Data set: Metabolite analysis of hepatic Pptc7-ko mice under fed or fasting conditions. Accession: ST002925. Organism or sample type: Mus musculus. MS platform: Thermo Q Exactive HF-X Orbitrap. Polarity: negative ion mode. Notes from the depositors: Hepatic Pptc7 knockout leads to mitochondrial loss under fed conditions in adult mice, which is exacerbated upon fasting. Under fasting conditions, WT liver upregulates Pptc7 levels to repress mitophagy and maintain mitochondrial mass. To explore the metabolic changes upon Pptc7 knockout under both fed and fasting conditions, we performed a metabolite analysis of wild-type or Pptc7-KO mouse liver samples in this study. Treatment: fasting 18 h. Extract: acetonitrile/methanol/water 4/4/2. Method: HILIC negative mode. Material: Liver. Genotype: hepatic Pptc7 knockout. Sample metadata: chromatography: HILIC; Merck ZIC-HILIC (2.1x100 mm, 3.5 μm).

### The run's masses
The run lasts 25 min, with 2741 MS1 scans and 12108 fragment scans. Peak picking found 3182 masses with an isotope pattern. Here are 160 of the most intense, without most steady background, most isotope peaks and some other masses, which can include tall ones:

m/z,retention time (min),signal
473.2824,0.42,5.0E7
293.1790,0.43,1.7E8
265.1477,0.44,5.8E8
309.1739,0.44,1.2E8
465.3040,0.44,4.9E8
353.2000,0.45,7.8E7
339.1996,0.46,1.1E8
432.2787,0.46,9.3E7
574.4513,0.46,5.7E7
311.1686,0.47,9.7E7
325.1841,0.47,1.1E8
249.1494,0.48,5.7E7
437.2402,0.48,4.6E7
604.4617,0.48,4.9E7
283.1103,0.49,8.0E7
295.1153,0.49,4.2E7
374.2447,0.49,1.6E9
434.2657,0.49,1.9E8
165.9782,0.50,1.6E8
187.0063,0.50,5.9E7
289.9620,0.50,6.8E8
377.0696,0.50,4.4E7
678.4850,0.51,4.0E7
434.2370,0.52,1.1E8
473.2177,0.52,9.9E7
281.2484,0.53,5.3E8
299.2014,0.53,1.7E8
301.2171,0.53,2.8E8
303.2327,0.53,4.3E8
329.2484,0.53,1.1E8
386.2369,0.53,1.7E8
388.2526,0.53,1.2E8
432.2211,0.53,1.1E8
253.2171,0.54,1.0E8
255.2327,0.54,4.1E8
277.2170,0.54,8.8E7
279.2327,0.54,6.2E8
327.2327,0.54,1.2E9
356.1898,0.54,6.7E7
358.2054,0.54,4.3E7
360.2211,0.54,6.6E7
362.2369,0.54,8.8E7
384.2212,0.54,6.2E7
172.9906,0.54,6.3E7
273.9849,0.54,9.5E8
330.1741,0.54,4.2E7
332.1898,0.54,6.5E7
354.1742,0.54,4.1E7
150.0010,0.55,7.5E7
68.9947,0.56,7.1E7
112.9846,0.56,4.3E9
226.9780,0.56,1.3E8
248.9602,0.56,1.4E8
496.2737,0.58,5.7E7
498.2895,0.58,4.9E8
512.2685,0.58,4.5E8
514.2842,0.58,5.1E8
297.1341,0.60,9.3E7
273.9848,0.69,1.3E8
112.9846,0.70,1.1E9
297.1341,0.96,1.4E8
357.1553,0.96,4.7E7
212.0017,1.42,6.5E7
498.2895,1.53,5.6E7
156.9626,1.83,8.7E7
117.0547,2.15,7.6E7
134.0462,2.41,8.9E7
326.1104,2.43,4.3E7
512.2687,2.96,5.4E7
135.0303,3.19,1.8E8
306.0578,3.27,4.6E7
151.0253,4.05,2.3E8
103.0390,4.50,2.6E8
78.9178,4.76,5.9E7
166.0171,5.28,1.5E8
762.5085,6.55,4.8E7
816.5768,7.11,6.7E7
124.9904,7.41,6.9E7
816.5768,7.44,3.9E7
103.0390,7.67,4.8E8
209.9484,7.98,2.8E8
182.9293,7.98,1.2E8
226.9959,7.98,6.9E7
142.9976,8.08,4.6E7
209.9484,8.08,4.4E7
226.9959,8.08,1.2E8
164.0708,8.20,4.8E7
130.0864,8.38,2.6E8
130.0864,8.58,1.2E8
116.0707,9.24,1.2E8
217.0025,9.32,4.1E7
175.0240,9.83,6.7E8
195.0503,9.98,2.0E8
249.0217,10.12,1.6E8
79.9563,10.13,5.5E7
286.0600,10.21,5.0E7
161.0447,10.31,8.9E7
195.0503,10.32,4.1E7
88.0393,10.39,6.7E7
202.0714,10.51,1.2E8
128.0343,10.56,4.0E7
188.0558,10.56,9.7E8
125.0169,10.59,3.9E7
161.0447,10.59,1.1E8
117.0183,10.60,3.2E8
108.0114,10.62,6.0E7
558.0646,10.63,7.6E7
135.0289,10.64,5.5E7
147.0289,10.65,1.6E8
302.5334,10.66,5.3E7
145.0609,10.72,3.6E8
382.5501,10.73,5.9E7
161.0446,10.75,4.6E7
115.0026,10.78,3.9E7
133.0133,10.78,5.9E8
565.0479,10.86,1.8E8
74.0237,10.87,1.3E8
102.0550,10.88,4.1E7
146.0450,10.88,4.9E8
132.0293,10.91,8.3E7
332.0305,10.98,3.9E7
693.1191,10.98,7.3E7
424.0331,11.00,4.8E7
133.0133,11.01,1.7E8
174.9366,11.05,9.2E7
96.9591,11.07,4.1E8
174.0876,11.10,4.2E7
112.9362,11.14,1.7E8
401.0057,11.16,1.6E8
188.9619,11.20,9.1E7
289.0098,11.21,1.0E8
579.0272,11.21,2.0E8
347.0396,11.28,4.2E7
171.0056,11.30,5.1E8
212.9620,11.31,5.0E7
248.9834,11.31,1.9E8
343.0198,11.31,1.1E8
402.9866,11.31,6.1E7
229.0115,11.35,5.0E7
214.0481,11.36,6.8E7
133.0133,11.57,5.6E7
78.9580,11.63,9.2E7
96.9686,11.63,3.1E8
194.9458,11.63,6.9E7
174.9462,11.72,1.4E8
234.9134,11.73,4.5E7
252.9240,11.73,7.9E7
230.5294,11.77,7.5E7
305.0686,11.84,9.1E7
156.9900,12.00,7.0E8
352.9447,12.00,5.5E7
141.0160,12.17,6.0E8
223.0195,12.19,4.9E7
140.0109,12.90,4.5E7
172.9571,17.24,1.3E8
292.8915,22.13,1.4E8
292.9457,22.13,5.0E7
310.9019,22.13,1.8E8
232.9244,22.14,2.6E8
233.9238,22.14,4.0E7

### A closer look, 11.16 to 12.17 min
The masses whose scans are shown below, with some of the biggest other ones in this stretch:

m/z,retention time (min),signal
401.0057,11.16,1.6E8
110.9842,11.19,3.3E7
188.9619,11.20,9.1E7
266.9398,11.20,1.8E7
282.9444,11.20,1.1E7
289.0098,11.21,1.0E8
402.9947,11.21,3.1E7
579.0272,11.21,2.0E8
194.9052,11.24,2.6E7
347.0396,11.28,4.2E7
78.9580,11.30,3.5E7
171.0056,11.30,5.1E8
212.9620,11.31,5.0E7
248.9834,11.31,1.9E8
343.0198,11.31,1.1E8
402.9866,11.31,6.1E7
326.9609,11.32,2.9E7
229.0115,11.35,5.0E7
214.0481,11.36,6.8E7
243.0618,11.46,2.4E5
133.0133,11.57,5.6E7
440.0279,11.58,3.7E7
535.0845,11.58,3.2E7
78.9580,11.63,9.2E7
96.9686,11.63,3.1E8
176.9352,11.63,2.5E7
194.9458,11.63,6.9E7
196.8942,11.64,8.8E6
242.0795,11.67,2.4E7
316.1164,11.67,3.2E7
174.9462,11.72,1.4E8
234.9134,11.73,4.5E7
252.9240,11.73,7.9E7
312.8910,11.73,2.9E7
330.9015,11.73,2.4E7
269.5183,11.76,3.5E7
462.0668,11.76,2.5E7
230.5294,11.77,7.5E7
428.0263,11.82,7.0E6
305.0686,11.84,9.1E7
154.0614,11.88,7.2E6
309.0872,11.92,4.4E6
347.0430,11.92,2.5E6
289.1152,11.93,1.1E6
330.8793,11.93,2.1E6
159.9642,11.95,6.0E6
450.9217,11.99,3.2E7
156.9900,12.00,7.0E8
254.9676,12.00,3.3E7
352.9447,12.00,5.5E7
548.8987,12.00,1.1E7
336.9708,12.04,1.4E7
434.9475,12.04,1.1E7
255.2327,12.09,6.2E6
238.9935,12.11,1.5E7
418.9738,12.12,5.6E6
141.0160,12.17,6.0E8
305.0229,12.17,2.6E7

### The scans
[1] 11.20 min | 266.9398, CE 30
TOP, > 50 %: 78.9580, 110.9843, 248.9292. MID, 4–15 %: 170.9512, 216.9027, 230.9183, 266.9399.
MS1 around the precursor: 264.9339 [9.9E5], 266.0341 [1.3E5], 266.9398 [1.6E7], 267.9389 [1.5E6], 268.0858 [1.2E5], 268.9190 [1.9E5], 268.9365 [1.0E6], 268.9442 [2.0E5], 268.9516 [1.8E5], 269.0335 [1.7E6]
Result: Likely inorganic or metal-containing ion.

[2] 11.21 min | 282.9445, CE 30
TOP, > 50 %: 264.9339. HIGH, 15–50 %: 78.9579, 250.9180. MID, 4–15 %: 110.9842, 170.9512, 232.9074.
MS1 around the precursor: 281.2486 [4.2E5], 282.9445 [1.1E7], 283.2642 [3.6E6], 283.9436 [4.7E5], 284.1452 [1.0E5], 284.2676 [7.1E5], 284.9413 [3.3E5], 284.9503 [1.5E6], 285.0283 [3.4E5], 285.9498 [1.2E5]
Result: Likely inorganic or metal-containing ion.

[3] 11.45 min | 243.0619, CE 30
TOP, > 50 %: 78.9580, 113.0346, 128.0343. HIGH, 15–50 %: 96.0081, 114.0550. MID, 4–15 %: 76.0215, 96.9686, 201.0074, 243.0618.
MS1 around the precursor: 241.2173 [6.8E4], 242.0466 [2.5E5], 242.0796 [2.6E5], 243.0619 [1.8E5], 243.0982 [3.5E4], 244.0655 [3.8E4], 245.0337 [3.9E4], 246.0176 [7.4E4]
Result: Likely formula C9H12N2O6 ([M-H]-, ion C9H11N2O6-). Class: Carboxylic acids and derivatives.
Assigned peaks:
- 243.0618 = precursor
- 128.0343 = C5H6NO3-
- 114.0550 = C5H8NO2-
- 113.0346 = C4H5N2O2-
- 96.0081 = C4H2NO2-
Structure candidates for C9H12N2O6 [M-H]-, most likely first:
- NC1CC(=O)N(C(CCC(=O)O)C(=O)O)C1=O (in silico), p=12%
- NC(=O)C=CC(=O)NC(CCC(=O)O)C(=O)O (in silico), p=5%
- none of these, p=83%

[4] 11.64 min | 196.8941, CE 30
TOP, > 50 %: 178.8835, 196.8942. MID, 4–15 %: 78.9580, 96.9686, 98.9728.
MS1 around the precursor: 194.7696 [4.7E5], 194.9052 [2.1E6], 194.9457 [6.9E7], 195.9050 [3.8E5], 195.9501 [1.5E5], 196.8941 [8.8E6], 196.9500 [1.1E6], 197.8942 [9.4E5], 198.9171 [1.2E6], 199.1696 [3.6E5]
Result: Likely inorganic or metal-containing ion.

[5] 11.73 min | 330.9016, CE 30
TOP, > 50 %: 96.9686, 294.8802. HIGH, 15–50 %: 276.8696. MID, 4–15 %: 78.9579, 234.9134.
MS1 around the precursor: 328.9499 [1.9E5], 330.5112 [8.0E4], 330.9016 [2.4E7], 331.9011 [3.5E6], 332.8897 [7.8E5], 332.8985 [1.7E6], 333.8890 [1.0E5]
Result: Likely inorganic or metal-containing ion.

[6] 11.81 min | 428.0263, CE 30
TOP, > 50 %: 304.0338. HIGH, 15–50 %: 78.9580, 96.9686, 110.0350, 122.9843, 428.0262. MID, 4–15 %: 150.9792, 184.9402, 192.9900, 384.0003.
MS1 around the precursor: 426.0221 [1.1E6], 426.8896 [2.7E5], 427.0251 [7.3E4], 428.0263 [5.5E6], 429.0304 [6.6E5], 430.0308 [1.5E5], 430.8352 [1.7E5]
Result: Composition C11H16N3O11P2-; not identified further.

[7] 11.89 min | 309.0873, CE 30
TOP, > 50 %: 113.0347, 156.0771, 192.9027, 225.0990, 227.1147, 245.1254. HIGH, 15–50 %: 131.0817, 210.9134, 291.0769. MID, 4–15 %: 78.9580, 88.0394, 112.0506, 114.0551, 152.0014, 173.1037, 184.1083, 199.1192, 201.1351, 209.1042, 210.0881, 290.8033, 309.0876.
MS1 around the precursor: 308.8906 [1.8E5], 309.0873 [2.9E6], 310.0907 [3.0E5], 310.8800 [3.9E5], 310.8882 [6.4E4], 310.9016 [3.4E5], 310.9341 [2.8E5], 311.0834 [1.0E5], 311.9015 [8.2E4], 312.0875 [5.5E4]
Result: No confident formula. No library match.

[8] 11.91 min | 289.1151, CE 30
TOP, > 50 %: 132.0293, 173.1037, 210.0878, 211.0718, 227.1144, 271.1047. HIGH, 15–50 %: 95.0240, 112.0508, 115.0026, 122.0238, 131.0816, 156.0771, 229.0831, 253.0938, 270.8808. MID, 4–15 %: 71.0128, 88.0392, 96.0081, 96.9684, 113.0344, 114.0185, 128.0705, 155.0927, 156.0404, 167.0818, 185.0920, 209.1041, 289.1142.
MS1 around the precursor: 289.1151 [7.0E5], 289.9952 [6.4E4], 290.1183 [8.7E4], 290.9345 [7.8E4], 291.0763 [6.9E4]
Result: Best structure, with high confidence: Argininosuccinic acid, N=C(NCCCC(N)C(=O)O)NC(CC(=O)O)C(=O)O (C10H18N4O6, [M-H]-). Class: Carboxylic acids and derivatives.
Assigned peaks:
- 289.1142 = precursor
- 253.0938 = C10H13N4O4- (2 H2O lost)
- 227.1144 = C9H15N4O3- (CH2O3 lost)
- 211.0718 = C9H11N2O4- (CH6N2O2 lost)
- 210.0878 = C9H12N3O3- (CH5NO3 lost)
- 185.0920 = C8H13N2O3-
- 173.1037 = C6H13N4O2- (*NC(=N)NCCCC(N)C(=O)O)
- 167.0818 = C8H11N2O2-
- 156.0771 = C6H10N3O2- (*C(=N)NCCCC(N)C(=O)O)
- 156.0404 = C5H6N3O3-
- 155.0927 = C6H11N4O-
- 132.0293 = C4H6NO4- (*NC(CC(=O)O)C(=O)O)
- 131.0816 = C5H11N2O2- (*NCCCC(N)C(=O)O)
- 128.0705 = C6H10NO2-
- 122.0238 = C6H4NO2-
- 115.0026 = C4H3O4- (*C(CC(=O)O)C(=O)O)
- 114.0185 = C4H4NO3-
- 113.0344 = C4H5N2O2-
- 112.0508 = C4H6N3O-
- 96.0081 = C4H2NO2-
- 95.0240 = C4H3N2O-
- 88.0392 = C3H6NO2-
- 71.0128 = C3H3O2-
Structure candidates for C10H18N4O6 [M-H]-, most likely first:
- Argininosuccinic acid, N=C(NCCCC(N)C(=O)O)NC(CC(=O)O)C(=O)O, p=99%
- none of these, p=1%

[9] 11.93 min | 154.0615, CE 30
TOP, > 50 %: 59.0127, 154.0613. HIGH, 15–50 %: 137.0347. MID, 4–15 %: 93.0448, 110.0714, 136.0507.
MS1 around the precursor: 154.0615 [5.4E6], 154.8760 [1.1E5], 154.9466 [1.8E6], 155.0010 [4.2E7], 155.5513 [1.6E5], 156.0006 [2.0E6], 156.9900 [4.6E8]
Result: Tentatively histidine, NC(Cc1c[nH]cn1)C(=O)O (C6H9N3O2, [M-H]-). Class: Carboxylic acids and derivatives.
Assigned peaks:
- 154.0613 = precursor
- 137.0347 = C6H5N2O2- (NH3 lost)
- 136.0507 = C6H6N3O- (H2O lost)
- 110.0714 = C5H8N3- (CO2 lost)
- 93.0448 = C5H5N2- (CH3NO2 lost)
- 59.0127 = C2H3O2- (C4H5N3 lost)
Structure candidates for C6H9N3O2 [M-H]-, most likely first:
- histidine, NC(Cc1c[nH]cn1)C(=O)O, p=69%
- none of these, p=31%

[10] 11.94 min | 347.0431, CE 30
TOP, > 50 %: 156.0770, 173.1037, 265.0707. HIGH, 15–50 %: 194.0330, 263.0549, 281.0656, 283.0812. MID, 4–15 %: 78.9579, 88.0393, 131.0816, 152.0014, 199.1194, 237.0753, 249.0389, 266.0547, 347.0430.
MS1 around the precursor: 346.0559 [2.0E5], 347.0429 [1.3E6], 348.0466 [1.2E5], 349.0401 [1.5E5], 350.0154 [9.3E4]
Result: Likely inorganic or metal-containing ion. A better scan would help confirm this.

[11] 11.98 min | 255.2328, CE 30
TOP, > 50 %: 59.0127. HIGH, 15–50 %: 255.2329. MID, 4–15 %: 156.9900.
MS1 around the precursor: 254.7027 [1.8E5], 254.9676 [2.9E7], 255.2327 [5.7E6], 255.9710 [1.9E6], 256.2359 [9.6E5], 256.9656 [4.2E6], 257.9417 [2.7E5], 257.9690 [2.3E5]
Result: Likely formula C16H32O2 ([M-H]-, ion C16H31O2-). The spectrum may be mixed.
Assigned peaks:
- 255.2329 = precursor
- 59.0127 = C2H3O2-
Structure candidates for C16H32O2 [M-H]-, most likely first:
- Tetradecyl acetate, CCCCCCCCCCCCCCOC(C)=O, p=26%
- none of these, p=74%

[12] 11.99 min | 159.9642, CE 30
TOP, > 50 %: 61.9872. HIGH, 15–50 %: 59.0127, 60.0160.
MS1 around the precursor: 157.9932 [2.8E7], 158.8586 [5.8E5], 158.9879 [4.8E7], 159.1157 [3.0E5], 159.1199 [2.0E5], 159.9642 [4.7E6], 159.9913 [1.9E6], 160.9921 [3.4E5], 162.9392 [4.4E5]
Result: Reads as salt cluster ion (C2H3NO5K-).

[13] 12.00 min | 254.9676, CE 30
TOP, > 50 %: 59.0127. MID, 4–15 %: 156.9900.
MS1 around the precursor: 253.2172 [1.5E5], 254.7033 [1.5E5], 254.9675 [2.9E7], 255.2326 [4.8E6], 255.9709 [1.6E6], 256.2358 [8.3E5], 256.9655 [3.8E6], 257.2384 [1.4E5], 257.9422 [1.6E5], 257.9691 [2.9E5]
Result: Reads as salt cluster ion (C6H9O6K2-).

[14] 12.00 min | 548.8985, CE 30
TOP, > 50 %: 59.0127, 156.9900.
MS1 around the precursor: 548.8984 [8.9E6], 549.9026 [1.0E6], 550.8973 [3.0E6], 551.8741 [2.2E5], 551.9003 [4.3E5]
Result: Reads as salt cluster ion (C6H8O14F6P2Na3-).

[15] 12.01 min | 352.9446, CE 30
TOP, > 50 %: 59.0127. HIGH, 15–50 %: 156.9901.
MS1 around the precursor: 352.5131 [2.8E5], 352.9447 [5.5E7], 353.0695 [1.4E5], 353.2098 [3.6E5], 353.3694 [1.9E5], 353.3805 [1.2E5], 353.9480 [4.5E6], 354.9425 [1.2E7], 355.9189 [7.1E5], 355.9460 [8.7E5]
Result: Reads as salt cluster ion (C6H12O10PK2-).

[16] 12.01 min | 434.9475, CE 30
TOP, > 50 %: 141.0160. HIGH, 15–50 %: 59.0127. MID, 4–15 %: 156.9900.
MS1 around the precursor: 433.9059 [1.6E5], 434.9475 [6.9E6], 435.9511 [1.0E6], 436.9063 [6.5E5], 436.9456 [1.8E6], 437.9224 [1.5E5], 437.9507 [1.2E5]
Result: Reads as salt cluster ion (C8H15O12PNaK2-).

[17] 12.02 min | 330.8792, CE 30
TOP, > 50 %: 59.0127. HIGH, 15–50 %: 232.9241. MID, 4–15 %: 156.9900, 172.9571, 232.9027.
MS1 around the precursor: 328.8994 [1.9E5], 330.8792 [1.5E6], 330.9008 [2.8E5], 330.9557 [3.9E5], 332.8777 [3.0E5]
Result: Likely inorganic or metal-containing ion.

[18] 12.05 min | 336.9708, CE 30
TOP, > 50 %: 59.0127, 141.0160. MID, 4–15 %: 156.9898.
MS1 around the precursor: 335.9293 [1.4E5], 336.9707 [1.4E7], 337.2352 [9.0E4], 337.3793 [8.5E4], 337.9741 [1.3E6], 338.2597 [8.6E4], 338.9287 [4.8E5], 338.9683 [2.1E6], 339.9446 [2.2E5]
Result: Reads as salt cluster ion (C8H12O8NaK2-).

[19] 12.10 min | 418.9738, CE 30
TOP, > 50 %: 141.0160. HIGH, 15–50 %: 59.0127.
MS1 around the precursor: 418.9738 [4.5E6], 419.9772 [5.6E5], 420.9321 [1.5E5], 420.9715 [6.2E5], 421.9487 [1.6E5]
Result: Reads as salt cluster ion (C10H15O10Na2K2-).

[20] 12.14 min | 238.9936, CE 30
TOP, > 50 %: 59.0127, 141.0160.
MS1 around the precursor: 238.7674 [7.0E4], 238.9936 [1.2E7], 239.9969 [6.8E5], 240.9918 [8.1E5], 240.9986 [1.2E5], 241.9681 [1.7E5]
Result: Reads as salt cluster ion (C4H9O8PNa-).

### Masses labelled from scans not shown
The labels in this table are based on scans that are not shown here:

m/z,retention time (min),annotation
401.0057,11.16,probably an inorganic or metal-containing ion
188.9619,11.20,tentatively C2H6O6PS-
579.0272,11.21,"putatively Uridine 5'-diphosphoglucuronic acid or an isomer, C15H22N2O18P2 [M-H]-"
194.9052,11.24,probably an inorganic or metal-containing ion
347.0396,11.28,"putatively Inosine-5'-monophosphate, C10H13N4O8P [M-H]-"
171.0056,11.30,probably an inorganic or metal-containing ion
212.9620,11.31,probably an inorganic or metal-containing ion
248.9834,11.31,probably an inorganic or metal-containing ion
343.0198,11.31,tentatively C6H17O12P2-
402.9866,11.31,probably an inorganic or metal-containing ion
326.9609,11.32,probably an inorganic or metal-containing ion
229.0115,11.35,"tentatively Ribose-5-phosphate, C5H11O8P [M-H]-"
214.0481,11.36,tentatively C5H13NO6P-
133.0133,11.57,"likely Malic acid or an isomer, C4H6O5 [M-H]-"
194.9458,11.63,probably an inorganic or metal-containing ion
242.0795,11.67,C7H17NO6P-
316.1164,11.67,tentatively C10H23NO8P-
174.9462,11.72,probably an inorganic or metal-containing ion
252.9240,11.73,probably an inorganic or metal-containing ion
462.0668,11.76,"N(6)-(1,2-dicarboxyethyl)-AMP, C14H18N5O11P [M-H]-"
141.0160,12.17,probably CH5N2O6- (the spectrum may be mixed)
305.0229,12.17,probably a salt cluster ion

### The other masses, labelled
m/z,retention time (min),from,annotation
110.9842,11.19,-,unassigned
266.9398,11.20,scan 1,probably an inorganic or metal-containing ion
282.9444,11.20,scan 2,probably an inorganic or metal-containing ion
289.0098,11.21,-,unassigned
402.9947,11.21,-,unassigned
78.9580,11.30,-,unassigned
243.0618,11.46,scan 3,probably C9H12N2O6 [M-H]-
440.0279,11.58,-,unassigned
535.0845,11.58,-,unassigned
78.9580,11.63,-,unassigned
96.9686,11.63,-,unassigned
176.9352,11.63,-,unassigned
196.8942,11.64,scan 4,probably an inorganic or metal-containing ion
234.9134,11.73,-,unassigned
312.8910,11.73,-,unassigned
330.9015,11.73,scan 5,probably an inorganic or metal-containing ion
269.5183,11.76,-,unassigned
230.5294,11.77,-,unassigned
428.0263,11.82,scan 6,probably C11H16N3O11P2-
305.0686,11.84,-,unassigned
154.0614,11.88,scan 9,"tentatively histidine, C6H9N3O2 [M-H]-"
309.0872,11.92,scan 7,unassigned
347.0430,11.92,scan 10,probably an inorganic or metal-containing ion
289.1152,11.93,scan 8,"Argininosuccinic acid, C10H18N4O6 [M-H]-"
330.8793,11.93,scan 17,probably an inorganic or metal-containing ion
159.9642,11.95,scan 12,probably a salt cluster ion
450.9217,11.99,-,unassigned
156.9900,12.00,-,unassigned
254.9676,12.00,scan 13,probably a salt cluster ion
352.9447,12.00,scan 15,probably a salt cluster ion
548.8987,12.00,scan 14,probably a salt cluster ion
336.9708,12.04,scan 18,probably a salt cluster ion
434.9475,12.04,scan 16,probably a salt cluster ion
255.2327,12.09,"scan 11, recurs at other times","probably C16H32O2 [M-H]- (the spectrum may be mixed) (perhaps background, or a peak's tail)"
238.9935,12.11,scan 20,probably a salt cluster ion
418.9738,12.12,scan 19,probably a salt cluster ion